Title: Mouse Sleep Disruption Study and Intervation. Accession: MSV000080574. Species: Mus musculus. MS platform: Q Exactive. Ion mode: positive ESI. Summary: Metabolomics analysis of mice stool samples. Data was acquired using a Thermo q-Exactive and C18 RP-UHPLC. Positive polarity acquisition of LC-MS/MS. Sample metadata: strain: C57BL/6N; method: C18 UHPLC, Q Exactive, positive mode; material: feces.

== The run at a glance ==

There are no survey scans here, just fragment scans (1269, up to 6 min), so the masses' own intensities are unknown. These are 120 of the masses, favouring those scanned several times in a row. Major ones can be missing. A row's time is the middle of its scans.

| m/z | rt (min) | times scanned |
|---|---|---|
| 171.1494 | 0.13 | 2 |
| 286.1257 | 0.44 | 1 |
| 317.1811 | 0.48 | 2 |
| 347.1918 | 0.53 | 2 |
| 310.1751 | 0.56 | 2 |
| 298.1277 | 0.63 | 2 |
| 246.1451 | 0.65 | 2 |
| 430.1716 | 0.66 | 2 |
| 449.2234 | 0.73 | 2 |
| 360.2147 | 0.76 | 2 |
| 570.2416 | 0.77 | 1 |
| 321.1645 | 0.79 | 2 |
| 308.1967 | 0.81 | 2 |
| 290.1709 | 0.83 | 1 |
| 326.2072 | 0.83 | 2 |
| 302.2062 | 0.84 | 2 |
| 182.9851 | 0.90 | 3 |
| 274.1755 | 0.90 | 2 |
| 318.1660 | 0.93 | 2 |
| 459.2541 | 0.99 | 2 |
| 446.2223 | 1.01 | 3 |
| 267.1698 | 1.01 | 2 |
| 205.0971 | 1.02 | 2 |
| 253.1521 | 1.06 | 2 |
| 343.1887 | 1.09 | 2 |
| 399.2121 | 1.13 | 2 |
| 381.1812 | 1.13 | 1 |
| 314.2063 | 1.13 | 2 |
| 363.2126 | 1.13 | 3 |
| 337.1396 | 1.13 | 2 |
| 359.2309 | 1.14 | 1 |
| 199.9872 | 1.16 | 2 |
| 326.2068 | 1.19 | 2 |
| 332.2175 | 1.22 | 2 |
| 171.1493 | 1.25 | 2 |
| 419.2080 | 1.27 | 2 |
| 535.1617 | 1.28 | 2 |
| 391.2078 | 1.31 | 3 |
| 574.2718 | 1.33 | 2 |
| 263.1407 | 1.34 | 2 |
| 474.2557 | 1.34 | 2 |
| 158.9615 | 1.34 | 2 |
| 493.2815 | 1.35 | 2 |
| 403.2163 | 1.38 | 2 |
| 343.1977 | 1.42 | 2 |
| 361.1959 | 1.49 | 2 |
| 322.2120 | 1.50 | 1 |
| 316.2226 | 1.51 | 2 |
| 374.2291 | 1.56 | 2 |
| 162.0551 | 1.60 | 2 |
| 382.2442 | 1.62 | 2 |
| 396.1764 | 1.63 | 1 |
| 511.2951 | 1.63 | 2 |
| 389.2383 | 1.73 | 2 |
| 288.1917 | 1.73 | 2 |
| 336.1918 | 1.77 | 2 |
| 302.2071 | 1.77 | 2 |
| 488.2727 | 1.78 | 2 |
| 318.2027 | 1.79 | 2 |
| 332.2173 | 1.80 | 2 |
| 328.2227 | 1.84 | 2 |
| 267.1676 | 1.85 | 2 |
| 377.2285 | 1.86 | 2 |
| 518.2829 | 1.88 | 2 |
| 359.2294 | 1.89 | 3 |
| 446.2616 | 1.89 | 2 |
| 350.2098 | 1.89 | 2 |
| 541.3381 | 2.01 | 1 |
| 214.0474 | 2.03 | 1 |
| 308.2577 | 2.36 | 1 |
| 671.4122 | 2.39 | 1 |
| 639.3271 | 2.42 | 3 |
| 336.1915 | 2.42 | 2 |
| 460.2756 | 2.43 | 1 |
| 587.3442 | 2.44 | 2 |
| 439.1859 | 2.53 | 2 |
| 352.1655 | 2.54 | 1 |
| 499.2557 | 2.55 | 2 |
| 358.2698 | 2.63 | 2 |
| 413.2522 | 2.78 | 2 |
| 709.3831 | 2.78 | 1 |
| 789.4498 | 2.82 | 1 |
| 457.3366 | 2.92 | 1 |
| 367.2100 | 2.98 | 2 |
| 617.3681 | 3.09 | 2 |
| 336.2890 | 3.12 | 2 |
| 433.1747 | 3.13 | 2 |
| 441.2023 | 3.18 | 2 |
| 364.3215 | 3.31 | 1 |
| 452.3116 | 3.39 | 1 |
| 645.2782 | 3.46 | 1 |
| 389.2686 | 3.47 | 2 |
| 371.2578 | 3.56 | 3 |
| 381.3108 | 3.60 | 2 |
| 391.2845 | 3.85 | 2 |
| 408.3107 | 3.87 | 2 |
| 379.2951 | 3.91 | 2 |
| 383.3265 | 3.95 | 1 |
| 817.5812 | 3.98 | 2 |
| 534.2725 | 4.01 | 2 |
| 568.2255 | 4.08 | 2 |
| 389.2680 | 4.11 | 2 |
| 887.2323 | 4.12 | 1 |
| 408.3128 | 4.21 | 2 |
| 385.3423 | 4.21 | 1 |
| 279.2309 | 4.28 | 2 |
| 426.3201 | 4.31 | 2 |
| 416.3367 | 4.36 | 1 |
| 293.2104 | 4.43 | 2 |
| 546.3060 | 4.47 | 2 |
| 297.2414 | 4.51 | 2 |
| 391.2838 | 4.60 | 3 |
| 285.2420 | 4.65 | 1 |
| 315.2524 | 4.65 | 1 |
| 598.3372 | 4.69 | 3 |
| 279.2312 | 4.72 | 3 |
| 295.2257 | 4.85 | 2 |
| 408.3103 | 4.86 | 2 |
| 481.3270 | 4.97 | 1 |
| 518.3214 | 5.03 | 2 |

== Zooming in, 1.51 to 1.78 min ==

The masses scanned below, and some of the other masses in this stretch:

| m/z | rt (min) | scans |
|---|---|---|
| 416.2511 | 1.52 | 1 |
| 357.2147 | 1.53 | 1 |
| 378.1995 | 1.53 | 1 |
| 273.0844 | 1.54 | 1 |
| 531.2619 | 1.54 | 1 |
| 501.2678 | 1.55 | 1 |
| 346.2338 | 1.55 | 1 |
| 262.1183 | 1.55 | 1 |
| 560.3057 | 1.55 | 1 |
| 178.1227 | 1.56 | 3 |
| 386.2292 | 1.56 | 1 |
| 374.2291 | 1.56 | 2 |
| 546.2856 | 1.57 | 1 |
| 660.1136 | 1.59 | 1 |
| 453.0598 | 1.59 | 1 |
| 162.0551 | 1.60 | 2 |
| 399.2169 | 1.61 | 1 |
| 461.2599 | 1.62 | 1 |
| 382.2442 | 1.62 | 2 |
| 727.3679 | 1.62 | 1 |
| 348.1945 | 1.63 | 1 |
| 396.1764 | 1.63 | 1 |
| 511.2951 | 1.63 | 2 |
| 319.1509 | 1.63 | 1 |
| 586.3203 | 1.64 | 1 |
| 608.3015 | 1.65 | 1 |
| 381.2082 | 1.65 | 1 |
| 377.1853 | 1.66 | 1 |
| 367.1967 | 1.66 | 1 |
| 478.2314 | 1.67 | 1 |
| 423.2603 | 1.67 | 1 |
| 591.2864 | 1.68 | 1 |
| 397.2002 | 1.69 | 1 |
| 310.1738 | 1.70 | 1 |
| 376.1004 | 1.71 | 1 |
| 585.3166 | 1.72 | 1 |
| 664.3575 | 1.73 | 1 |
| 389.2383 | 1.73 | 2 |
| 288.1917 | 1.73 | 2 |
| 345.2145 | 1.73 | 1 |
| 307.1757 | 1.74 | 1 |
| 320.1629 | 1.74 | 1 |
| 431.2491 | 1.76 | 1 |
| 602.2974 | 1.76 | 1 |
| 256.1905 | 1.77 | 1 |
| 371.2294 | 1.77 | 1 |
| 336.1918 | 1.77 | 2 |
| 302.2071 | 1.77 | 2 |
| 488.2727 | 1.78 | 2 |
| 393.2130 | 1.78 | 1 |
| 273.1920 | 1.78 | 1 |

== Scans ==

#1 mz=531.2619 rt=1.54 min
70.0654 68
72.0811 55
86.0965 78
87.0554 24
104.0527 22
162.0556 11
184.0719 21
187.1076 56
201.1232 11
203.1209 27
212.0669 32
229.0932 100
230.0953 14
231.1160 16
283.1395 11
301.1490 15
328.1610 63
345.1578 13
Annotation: Low-mass fragments fit 87.0554 C3H7N2O+, 86.0965 C5H12N+, 72.0811 C4H10N+, 70.0654 C4H8N+. Possible markers: 70.0654 (proline immonium). Formula: undetermined. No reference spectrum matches.

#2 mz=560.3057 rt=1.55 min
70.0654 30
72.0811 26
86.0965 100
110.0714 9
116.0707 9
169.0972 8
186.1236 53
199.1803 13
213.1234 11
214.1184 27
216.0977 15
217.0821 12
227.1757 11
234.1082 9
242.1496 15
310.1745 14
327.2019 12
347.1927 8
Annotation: Tentative composition C23H42N7O9+. This scan alone may not settle the call.
Assigned peaks: 70.0654: C4H8N+; 72.0811: C4H10N+; 86.0965: C5H12N+; 110.0714: C5H8N3+; 116.0707: C5H10NO2+; 169.0972: C8H13N2O2+; 186.1236: C8H16N3O2+; 199.1803: C11H23N2O+; 213.1234: C10H17N2O3+; 214.1184: C9H16N3O3+; 227.1757: C12H23N2O2+; 242.1496: C11H20N3O3+; 347.1927: C14H27N4O6+

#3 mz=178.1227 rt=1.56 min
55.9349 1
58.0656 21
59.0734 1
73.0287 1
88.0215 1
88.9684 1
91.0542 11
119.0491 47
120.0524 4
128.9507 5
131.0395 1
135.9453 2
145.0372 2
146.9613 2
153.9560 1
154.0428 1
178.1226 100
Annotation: Likely trimethyl(phenacyl)azanium, C[N+](C)(C)CC(=O)c1ccccc1 (C11H16NO, [M]+).
Assigned peaks: 58.0656: C3H8N+ dimethyliminium; 91.0542: C7H7+ (loss of C4H9NO); 119.0491: C8H7O+ from *CC(=O)c1ccccc1; 178.1226: C11H16NO+ (precursor)
Chance of each structure for C11H16NO [M]+: trimethyl(phenacyl)azanium, C[N+](C)(C)CC(=O)c1ccccc1: 76%; not listed: 24%

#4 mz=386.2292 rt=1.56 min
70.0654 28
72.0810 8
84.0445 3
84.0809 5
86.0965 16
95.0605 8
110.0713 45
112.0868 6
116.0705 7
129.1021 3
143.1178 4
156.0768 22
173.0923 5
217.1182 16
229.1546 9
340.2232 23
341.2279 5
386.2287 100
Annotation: Tentative composition C18H32N3O6+.
Assigned peaks: 70.0654: C4H8N+; 72.0810: C4H10N+; 84.0445: C4H6NO+; 84.0809: C5H10N+; 86.0965: C5H12N+; 95.0605: C5H7N2+; 110.0713: C5H8N3+; 112.0868: C5H10N3+; 116.0705: C5H10NO2+; 129.1021: C6H13N2O+; 143.1178: C7H15N2O+; 156.0768: C6H10N3O2+; 173.0923: C7H13N2O3+; 217.1182: C9H17N2O4+; 229.1546: C11H21N2O3+; 340.2232: C17H30N3O4+ (loss of CH2O2); 386.2287: C18H32N3O6+ (precursor)

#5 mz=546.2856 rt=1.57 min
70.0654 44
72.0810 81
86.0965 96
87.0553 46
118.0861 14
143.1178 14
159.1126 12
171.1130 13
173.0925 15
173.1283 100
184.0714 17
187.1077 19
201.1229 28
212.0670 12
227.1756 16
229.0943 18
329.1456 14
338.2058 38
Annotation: Low-mass fragments fit 118.0861 C5H12NO2+, 87.0553 C3H7N2O+, 86.0965 C5H12N+, 72.0810 C4H10N+, 70.0654 C4H8N+. Possible markers: 70.0654 (proline immonium). Formula: undetermined. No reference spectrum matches.

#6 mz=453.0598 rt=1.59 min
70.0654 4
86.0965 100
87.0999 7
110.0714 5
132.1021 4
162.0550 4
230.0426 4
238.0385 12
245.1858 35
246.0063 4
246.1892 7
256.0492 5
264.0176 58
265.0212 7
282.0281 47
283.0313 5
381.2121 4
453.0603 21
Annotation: Low-mass fragments fit 86.0965 C5H12N+. Possible markers: 86.0965 (leucine or isoleucine immonium). Candidate ion formulas, none certain: C18H17N2O10S+ 0.20. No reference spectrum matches.

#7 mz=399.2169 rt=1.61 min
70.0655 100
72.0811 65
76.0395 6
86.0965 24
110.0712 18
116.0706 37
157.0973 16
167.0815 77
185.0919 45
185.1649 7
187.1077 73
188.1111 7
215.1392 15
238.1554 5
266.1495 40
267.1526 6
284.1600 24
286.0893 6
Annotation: Low-mass fragments fit 116.0706 C5H10NO2+, 86.0965 C5H12N+, 76.0395 C2H6NO2+, 72.0811 C4H10N+, 70.0655 C4H8N+. Possible markers: 86.0965 (leucine or isoleucine immonium), 70.0655 (proline immonium). Formula: undetermined. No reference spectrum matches.

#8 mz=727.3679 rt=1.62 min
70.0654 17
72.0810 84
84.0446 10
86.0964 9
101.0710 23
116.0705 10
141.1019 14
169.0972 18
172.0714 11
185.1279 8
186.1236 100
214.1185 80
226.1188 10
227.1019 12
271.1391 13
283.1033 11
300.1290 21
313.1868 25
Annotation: Tentative composition C30H51N10O11+.
Assigned peaks: 70.0654: C4H8N+; 72.0810: C4H10N+; 84.0446: C4H6NO+; 86.0964: C5H12N+; 101.0710: C4H9N2O+; 116.0705: C5H10NO2+; 141.1019: C7H13N2O+; 169.0972: C8H13N2O2+; 172.0714: C6H10N3O3+; 185.1279: C9H17N2O2+; 186.1236: C8H16N3O2+; 214.1185: C9H16N3O3+; 226.1188: C10H16N3O3+; 227.1019: C10H15N2O4+

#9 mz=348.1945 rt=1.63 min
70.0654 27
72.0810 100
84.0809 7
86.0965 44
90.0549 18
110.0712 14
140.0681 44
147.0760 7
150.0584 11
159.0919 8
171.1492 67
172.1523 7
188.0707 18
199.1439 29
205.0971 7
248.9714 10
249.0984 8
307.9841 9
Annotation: Tentatively Val-Val-Met, CSCCC(NC(=O)C(NC(=O)C(N)C(C)C)C(C)C)C(=O)O or a related isomer (C15H29N3O4S, [M+H]+).
Assigned peaks: 70.0654: C4H8N+; 72.0810: C4H10N+; 84.0809: C5H10N+; 86.0965: C5H12N+; 90.0549: C3H8NO2+; 110.0712: C5H8N3+; 147.0760: C5H11N2O3+; 150.0584: C5H12NO2S+; 159.0919: C10H11N2+; 171.1492: C9H19N2O+; 188.0707: C11H10NO2+; 199.1439: C10H19N2O2+

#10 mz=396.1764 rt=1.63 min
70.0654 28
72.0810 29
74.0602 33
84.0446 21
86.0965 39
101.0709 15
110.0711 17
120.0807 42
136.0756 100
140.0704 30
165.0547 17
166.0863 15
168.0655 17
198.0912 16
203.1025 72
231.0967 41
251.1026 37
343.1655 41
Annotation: C18H26N3O7+; most likely C18H25N3O7 as [M+H]+. No structure assigned. This scan alone may not settle the call.
Assigned peaks: 70.0654: C4H8N+; 72.0810: C4H10N+; 74.0602: C3H8NO+; 84.0446: C4H6NO+; 86.0965: C5H12N+; 101.0709: C4H9N2O+; 110.0711: C5H8N3+; 136.0756: C8H10NO+; 140.0704: C7H10NO2+; 165.0547: C9H9O3+; 166.0863: C9H12NO2+; 168.0655: C8H10NO3+; 198.0912: C13H12NO+; 203.1025: C8H15N2O4+; 231.0967: C9H15N2O5+; 251.1026: C12H15N2O4+
Chance of each structure for C18H25N3O7 [M+H]+: Glu-Thr-Phe, CC(O)C(NC(=O)C(N)CCC(=O)O)C(=O)NC(Cc1ccccc1)C(=O)O: 39%; Thr-Glu-Phe, CC(O)C(N)C(=O)NC(CCC(=O)O)C(=O)NC(Cc1ccccc1)C(=O)O: 3%; not listed: 58%

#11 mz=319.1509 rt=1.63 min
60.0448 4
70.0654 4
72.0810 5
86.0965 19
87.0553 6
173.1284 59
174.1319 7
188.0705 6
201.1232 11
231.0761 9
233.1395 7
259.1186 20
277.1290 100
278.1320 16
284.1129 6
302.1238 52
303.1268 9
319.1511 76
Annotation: Tentative composition C14H19N6O3+. This scan alone may not settle the call.
Assigned peaks: 60.0448: C2H6NO+; 70.0654: C4H8N+; 72.0810: C4H10N+; 86.0965: C5H12N+; 87.0553: C3H7N2O+; 188.0705: C11H10NO2+; 231.0761: C12H11N2O3+ (loss of C2H8N4); 233.1395: C12H17N4O+ (loss of C2H2N2O2); 259.1186: C13H15N4O2+ (loss of CH4N2O); 277.1290: C13H17N4O3+ (loss of CH2N2); 284.1129: C14H14N5O2+ (loss of H2O + NH3); 302.1238: C14H16N5O3+ (loss of NH3); 319.1511: C14H19N6O3+ (precursor)

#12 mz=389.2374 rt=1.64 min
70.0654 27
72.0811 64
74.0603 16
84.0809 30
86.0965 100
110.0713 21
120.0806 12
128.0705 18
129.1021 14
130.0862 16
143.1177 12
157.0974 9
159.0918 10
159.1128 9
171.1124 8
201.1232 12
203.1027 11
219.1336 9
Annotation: C17H33N4O6+; most likely C17H32N4O6 as [M+H]+. No structure assigned. This scan alone may not settle the call.
Assigned peaks: 70.0654: C4H8N+; 72.0811: C4H10N+; 74.0603: C3H8NO+; 84.0809: C5H10N+; 86.0965: C5H12N+; 110.0713: C5H8N3+; 128.0705: C6H10NO2+; 129.1021: C6H13N2O+; 130.0862: C6H12NO2+; 143.1177: C7H15N2O+; 157.0974: C7H13N2O2+; 159.0918: C10H11N2+; 159.1128: C7H15N2O2+; 171.1124: C8H15N2O2+; 201.1232: C9H17N2O3+; 203.1027: C8H15N2O4+; 219.1336: C9H19N2O4+

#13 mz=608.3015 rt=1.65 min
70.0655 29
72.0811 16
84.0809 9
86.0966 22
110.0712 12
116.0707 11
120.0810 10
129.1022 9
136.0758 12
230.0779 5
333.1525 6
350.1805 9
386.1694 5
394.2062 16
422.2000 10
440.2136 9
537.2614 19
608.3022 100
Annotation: C25H43N7NaO9+; most likely C25H43N7O9 as [M+Na]+. No structure assigned. Class: Polypeptides. This ion alone may not settle the call.
Assigned peaks: 70.0655: C4H8N+; 72.0811: C4H10N+; 84.0809: C5H10N+; 86.0966: C5H12N+; 110.0712: C5H8N3+; 116.0707: C5H10NO2+; 129.1022: C6H13N2O+; 136.0758: C8H10NO+; 537.2614: C22H38N6NaO8+ (loss of C3H5NO); 608.3022: C25H43N7NaO9+ (precursor)

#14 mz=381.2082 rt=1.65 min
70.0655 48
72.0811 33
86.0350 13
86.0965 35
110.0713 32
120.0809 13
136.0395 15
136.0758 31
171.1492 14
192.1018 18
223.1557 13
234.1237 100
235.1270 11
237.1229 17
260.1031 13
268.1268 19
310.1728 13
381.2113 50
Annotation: C16H30N4NaO5+; most likely C16H30N4O5 as [M+Na]+. No structure assigned. This ion alone may not settle the call.
Assigned peaks: 70.0655: C4H8N+; 72.0811: C4H10N+; 86.0965: C5H12N+; 110.0713: C5H8N3+; 136.0395: C7H6NO2+; 136.0758: C8H10NO+; 171.1492: C9H19N2O+; 192.1018: C11H14NO2+; 237.1229: C12H17N2O3+; 268.1268: C10H19N3NaO4+; 310.1728: C13H25N3NaO4+ (loss of C3H5NO); 381.2113: C16H30N4NaO5+ (precursor)

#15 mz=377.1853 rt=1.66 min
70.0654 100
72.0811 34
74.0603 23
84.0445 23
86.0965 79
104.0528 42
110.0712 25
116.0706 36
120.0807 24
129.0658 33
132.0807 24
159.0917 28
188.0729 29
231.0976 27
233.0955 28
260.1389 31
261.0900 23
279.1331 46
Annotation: C15H29N4O5S+; most likely C15H28N4O5S as [M+H]+. No structure assigned. This scan alone may not settle the call.
Assigned peaks: 70.0654: C4H8N+; 72.0811: C4H10N+; 74.0603: C3H8NO+; 84.0445: C4H6NO+; 86.0965: C5H12N+; 104.0528: C4H10NS+; 110.0712: C5H8N3+; 116.0706: C5H10NO2+; 129.0658: C5H9N2O2+; 132.0807: C9H10N+; 159.0917: C10H11N2+; 231.0976: C9H15N2O5+; 233.0955: C9H17N2O3S+; 260.1389: C14H18N3O2+; 261.0900: C10H17N2O4S+; 279.1331: C14H19N2O4+

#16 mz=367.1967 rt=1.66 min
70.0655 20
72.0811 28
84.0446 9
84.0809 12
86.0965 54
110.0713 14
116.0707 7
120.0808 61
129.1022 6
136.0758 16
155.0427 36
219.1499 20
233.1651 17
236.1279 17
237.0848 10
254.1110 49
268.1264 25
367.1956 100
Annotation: C15H28N4NaO5+; most likely C15H28N4O5 as [M+Na]+. No structure assigned.
Assigned peaks: 70.0655: C4H8N+; 72.0811: C4H10N+; 84.0446: C4H6NO+; 84.0809: C5H10N+; 86.0965: C5H12N+; 110.0713: C5H8N3+; 116.0707: C5H10NO2+; 129.1022: C6H13N2O+; 136.0758: C8H10NO+; 155.0427: C4H8N2NaO3+; 219.1499: C13H19N2O+; 233.1651: C14H21N2O+; 236.1279: C13H18NO3+; 237.0848: C9H14N2NaO4+; 254.1110: C9H17N3NaO4+; 268.1264: C10H19N3NaO4+ (loss of C5H9NO); 367.1956: C15H28N4NaO5+ (precursor)

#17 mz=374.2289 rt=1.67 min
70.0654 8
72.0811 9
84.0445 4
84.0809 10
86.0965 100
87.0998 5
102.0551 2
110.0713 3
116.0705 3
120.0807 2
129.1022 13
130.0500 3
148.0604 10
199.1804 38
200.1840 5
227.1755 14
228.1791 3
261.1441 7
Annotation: Tentatively Ile-Ile-Glu, CCC(C)C(N)C(=O)NC(C(=O)NC(CCC(=O)O)C(=O)O)C(C)CC or a related isomer (C17H31N3O6, [M+H]+).
Assigned peaks: 70.0654: C4H8N+; 72.0811: C4H10N+; 84.0809: C5H10N+; 86.0965: C5H12N+; 129.1022: C6H13N2O+; 148.0604: C5H10NO4+; 199.1804: C11H23N2O+; 227.1755: C12H23N2O2+; 261.1441: C11H21N2O5+
Chance of each structure for C17H31N3O6 [M+H]+: Ile-Ile-Glu, CCC(C)C(N)C(=O)NC(C(=O)NC(CCC(=O)O)C(=O)O)C(C)CC: 16%; Leu-Leu-Glu, CC(C)CC(N)C(=O)NC(CC(C)C)C(=O)NC(CCC(=O)O)C(=O)O: 10%; Ile-Leu-Glu, CCC(C)C(N)C(=O)NC(CC(C)C)C(=O)NC(CCC(=O)O)C(=O)O: 7%; Leu-Ile-Glu, CCC(C)C(NC(=O)C(N)CC(C)C)C(=O)NC(CCC(=O)O)C(=O)O: 5%; not listed: 62%

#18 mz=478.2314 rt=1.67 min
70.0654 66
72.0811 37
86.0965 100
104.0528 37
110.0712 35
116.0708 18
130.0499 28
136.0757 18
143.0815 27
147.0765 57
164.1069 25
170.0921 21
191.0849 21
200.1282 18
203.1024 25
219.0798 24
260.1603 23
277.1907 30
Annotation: C19H36N5O7S+; most likely C19H35N5O7S as [M+H]+. No structure assigned. This scan alone may not settle the call.
Assigned peaks: 70.0654: C4H8N+; 72.0811: C4H10N+; 86.0965: C5H12N+; 104.0528: C4H10NS+; 110.0712: C5H8N3+; 116.0708: C5H10NO2+; 130.0499: C5H8NO3+; 136.0757: C8H10NO+; 143.0815: C6H11N2O2+; 147.0765: C5H11N2O3+; 164.1069: C10H14NO+; 170.0921: C7H12N3O2+; 200.1282: C10H18NO3+; 203.1024: C8H15N2O4+; 260.1603: C11H22N3O4+; 277.1907: C16H25N2O2+

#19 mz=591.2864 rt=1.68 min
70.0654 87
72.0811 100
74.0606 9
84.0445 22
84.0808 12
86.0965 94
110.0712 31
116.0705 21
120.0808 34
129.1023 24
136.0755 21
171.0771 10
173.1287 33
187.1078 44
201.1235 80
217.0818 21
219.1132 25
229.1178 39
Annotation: Low-mass fragments fit 116.0705 C5H10NO2+, 86.0965 C5H12N+, 84.0808 C5H10N+, 84.0445 C4H6NO+, 74.0606 C3H8NO+, 72.0811 C4H10N+, 70.0654 C4H8N+. Possible markers: 86.0965 (leucine or isoleucine immonium), 84.0445 (glutamate or glutamine fragment), 70.0654 (proline immonium). Formula: undetermined. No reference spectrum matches.

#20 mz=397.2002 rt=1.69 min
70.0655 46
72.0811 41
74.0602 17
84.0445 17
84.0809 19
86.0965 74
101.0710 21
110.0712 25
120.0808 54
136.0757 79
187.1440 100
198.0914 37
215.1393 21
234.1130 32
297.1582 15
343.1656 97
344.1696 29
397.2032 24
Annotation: Tentative composition C19H29N2O7+. This scan alone may not settle the call.
Assigned peaks: 70.0655: C4H8N+; 72.0811: C4H10N+; 74.0602: C3H8NO+; 84.0445: C4H6NO+; 84.0809: C5H10N+; 86.0965: C5H12N+; 101.0710: C4H9N2O+; 136.0757: C8H10NO+; 187.1440: C9H19N2O2+; 198.0914: C13H12NO+; 215.1393: C10H19N2O3+; 234.1130: C13H16NO3+; 297.1582: C18H21N2O2+; 343.1656: C19H23N2O4+ (loss of 3 H2O)

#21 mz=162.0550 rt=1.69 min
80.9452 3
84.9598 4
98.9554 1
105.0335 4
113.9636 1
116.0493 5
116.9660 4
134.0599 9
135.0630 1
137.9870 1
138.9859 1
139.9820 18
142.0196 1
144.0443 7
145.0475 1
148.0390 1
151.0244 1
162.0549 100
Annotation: C9H8NO2+; most likely C9H7NO2 as [M+H]+. No structure assigned.

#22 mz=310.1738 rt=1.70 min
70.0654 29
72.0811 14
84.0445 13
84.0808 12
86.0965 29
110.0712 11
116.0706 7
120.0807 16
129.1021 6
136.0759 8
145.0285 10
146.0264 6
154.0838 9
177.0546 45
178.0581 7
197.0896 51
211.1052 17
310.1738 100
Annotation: C13H25N3NaO4+; most likely C13H25N3O4 as [M+Na]+. No structure assigned.
Assigned peaks: 70.0654: C4H8N+; 72.0811: C4H10N+; 84.0445: C4H6NO+; 84.0808: C5H10N+; 86.0965: C5H12N+; 110.0712: C5H8N3+; 116.0706: C5H10NO2+; 129.1021: C6H13N2O+; 136.0759: C8H10NO+; 145.0285: C9H5O2+; 154.0838: C6H13NNaO2+; 197.0896: C7H14N2NaO3+; 211.1052: C8H16N2NaO3+ (loss of C5H9NO); 310.1738: C13H25N3NaO4+ (precursor)

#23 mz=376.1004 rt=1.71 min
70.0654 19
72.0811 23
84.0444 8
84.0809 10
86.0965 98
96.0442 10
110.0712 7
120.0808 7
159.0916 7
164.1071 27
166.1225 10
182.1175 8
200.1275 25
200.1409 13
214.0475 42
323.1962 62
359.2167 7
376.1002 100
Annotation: Neutral losses: C6H10O5 to 214.0475. Low-mass fragments fit 86.0965 C5H12N+, 84.0809 C5H10N+, 84.0444 C4H6NO+, 72.0811 C4H10N+, 70.0654 C4H8N+. Possible markers: 86.0965 (leucine or isoleucine immonium), 70.0654 (proline immonium). Formula: undetermined. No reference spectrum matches.

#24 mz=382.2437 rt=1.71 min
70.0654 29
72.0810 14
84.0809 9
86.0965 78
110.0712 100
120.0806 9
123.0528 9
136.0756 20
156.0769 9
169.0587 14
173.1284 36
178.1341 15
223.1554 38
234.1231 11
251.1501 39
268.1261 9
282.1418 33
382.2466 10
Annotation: Tentatively CCC(C)C(NC(=O)C(Cc1cnc[nH]1)NC(=O)C(N)CC(C)C)C(=O)O or a related isomer (C18H31N5O4, [M+H]+). Class: Polypeptides.
Assigned peaks: 70.0654: C4H8N+; 72.0810: C4H10N+; 84.0809: C5H10N+; 86.0965: C5H12N+; 110.0712: C5H8N3+; 136.0756: C8H10NO+; 156.0769: C6H10N3O2+; 173.1284: C8H17N2O2+; 178.1341: C10H16N3+; 223.1554: C11H19N4O+; 234.1231: C12H16N3O2+; 251.1501: C12H19N4O2+; 382.2466: C18H32N5O4+ (precursor)

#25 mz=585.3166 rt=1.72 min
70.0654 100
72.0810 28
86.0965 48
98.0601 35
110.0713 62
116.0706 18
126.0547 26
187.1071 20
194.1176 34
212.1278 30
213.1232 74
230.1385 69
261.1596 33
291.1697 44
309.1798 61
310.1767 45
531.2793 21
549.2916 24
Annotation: Tentative composition C27H45N4O10+. This scan alone may not settle the call.
Assigned peaks: 70.0654: C4H8N+; 72.0810: C4H10N+; 86.0965: C5H12N+; 98.0601: C5H8NO+; 110.0713: C5H8N3+; 116.0706: C5H10NO2+; 126.0547: C6H8NO2+; 187.1071: C8H15N2O3+; 194.1176: C11H16NO2+; 212.1278: C11H18NO3+; 213.1232: C10H17N2O3+; 230.1385: C11H20NO4+; 261.1596: C15H21N2O2+; 291.1697: C16H23N2O3+; 309.1798: C16H25N2O4+; 310.1767: C15H24N3O4+; 531.2793: C27H39N4O7+ (loss of 3 H2O); 549.2916: C27H41N4O8+ (loss of 2 H2O)

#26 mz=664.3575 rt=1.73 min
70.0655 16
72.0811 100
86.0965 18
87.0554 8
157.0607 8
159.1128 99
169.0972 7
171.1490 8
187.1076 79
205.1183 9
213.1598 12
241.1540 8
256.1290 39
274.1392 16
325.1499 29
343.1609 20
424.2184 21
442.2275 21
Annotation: Low-mass fragments fit 87.0554 C3H7N2O+, 86.0965 C5H12N+, 72.0811 C4H10N+, 70.0655 C4H8N+. Possible markers: 86.0965 (leucine or isoleucine immonium), 70.0655 (proline immonium). Formula: undetermined. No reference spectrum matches.

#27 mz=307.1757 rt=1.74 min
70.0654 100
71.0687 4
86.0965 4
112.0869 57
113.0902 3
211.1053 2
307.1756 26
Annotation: Low-mass fragments fit 70.0654 C4H8N+. Possible markers: 70.0654 (proline immonium). Candidate ion formulas, none certain: C15H23N4O3+ 0.22. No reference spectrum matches.

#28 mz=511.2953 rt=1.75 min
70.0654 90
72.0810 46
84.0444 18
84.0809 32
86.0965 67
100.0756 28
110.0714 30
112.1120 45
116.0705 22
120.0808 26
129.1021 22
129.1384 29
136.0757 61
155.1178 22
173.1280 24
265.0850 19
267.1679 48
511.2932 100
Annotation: C28H39N4O5+; most likely C28H38N4O5 as [M+H]+. No structure assigned. This scan alone may not settle the call.
Assigned peaks: 70.0654: C4H8N+; 72.0810: C4H10N+; 84.0444: C4H6NO+; 84.0809: C5H10N+; 86.0965: C5H12N+; 100.0756: C5H10NO+; 110.0714: C5H8N3+; 112.1120: C7H14N+; 116.0705: C5H10NO2+; 129.1021: C6H13N2O+; 129.1384: C7H17N2+; 136.0757: C8H10NO+; 155.1178: C8H15N2O+; 173.1280: C8H17N2O2+; 265.0850: C17H13O3+; 267.1679: C9H23N4O5+; 511.2932: C28H39N4O5+ (precursor)
Chance of each structure for C28H38N4O5 [M+H]+: NCCCNCCCCNCCCN(C(=O)C=Cc1ccc(O)cc1)C(=O)C=Cc1ccc(O)c(O)c1: 17%; O=C1CC(c2ccc(O)cc2)NCCCNCCCCN(C(=O)C=Cc2ccc(O)c(O)c2)CCCN1 (in silico): 4%; not listed: 79%

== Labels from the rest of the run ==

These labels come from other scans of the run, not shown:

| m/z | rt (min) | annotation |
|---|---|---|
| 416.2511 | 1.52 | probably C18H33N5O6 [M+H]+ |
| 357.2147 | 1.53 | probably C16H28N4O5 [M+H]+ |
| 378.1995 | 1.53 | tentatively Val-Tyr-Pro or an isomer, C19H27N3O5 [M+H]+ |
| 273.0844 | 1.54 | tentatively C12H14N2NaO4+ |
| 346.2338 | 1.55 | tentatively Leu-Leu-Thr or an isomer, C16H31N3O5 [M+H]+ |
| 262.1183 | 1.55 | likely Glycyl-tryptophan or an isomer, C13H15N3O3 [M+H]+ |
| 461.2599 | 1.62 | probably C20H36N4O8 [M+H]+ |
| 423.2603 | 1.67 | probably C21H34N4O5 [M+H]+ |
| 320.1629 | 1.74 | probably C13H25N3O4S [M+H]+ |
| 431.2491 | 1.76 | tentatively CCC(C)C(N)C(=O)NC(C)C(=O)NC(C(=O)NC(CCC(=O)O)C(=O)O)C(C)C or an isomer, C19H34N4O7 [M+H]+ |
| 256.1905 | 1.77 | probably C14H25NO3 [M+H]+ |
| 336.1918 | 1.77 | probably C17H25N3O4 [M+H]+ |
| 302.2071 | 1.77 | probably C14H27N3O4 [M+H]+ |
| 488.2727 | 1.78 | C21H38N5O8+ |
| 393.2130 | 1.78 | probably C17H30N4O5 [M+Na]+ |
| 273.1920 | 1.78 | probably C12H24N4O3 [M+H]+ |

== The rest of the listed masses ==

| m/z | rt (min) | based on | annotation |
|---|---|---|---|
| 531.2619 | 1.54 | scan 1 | unknown |
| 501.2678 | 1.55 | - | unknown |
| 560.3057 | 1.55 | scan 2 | tentatively C23H42N7O9+ |
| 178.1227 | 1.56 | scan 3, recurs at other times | likely trimethyl(phenacyl)azanium, C11H16NO [M]+ (perhaps background, or a peak's tail) |
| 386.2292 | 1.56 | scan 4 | tentatively C18H32N3O6+ |
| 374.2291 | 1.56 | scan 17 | tentatively Ile-Ile-Glu or an isomer, C17H31N3O6 [M+H]+ |
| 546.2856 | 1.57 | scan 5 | unknown |
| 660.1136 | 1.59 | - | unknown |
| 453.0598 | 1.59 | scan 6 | unknown |
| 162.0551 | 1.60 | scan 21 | probably C9H7NO2 [M+H]+ |
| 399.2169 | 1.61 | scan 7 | unknown |
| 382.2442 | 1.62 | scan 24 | tentatively CCC(C)C(NC(=O)C(Cc1cnc[nH]1)NC(=O)C(N)CC(C)C)C(=O)O or an isomer, C18H31N5O4 [M+H]+ |
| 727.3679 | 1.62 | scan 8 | tentatively C30H51N10O11+ |
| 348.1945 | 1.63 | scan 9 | tentatively Val-Val-Met or an isomer, C15H29N3O4S [M+H]+ |
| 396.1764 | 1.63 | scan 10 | probably C18H25N3O7 [M+H]+ |
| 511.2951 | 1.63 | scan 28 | probably C28H38N4O5 [M+H]+ |
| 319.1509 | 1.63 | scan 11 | tentatively C14H19N6O3+ |
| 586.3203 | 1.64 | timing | probably [M+H]+ of the molecule that gives 608.3015 (C25H43N7O9) |
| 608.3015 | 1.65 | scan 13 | probably C25H43N7O9 [M+Na]+ |
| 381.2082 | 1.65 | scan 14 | probably C16H30N4O5 [M+Na]+ |
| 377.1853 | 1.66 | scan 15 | probably C15H28N4O5S [M+H]+ |
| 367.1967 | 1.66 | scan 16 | probably C15H28N4O5 [M+Na]+ |
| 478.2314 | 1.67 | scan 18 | probably C19H35N5O7S [M+H]+ |
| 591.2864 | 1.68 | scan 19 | unknown |
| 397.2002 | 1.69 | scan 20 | tentatively C19H29N2O7+ |
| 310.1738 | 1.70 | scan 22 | probably C13H25N3O4 [M+Na]+ |
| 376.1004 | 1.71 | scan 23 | unknown |
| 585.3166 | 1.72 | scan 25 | tentatively C27H45N4O10+ |
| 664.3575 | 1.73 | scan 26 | unknown |
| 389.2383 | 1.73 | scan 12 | probably C17H32N4O6 [M+H]+ |
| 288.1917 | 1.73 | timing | probably [M+H]+ of the molecule that gives 310.1738 (C13H25N3O4) |
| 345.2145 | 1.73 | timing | probably [M+H]+ of the molecule that gives 367.1967 (C15H28N4O5) |
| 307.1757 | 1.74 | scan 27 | unknown |
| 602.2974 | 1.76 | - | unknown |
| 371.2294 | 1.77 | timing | probably [M+H]+ of the molecule that gives 393.2130 (C17H30N4O5) |

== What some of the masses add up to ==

- At 1.65 min, 2 masses probably come from one molecule, C25H43N7O9: 608.3015 [M+Na]+ and 586.3203 [M+H]+.
- At 1.66 min, 2 masses probably come from one molecule, C15H28N4O5: 367.1967 [M+Na]+ and 345.2145 [M+H]+.
- At 1.70 min, 2 masses probably come from one molecule, C13H25N3O4: 310.1738 [M+Na]+ and 288.1917 [M+H]+.
- At 1.78 min, 2 masses probably come from one molecule, C17H30N4O5: 393.2130 [M+Na]+ and 371.2294 [M+H]+.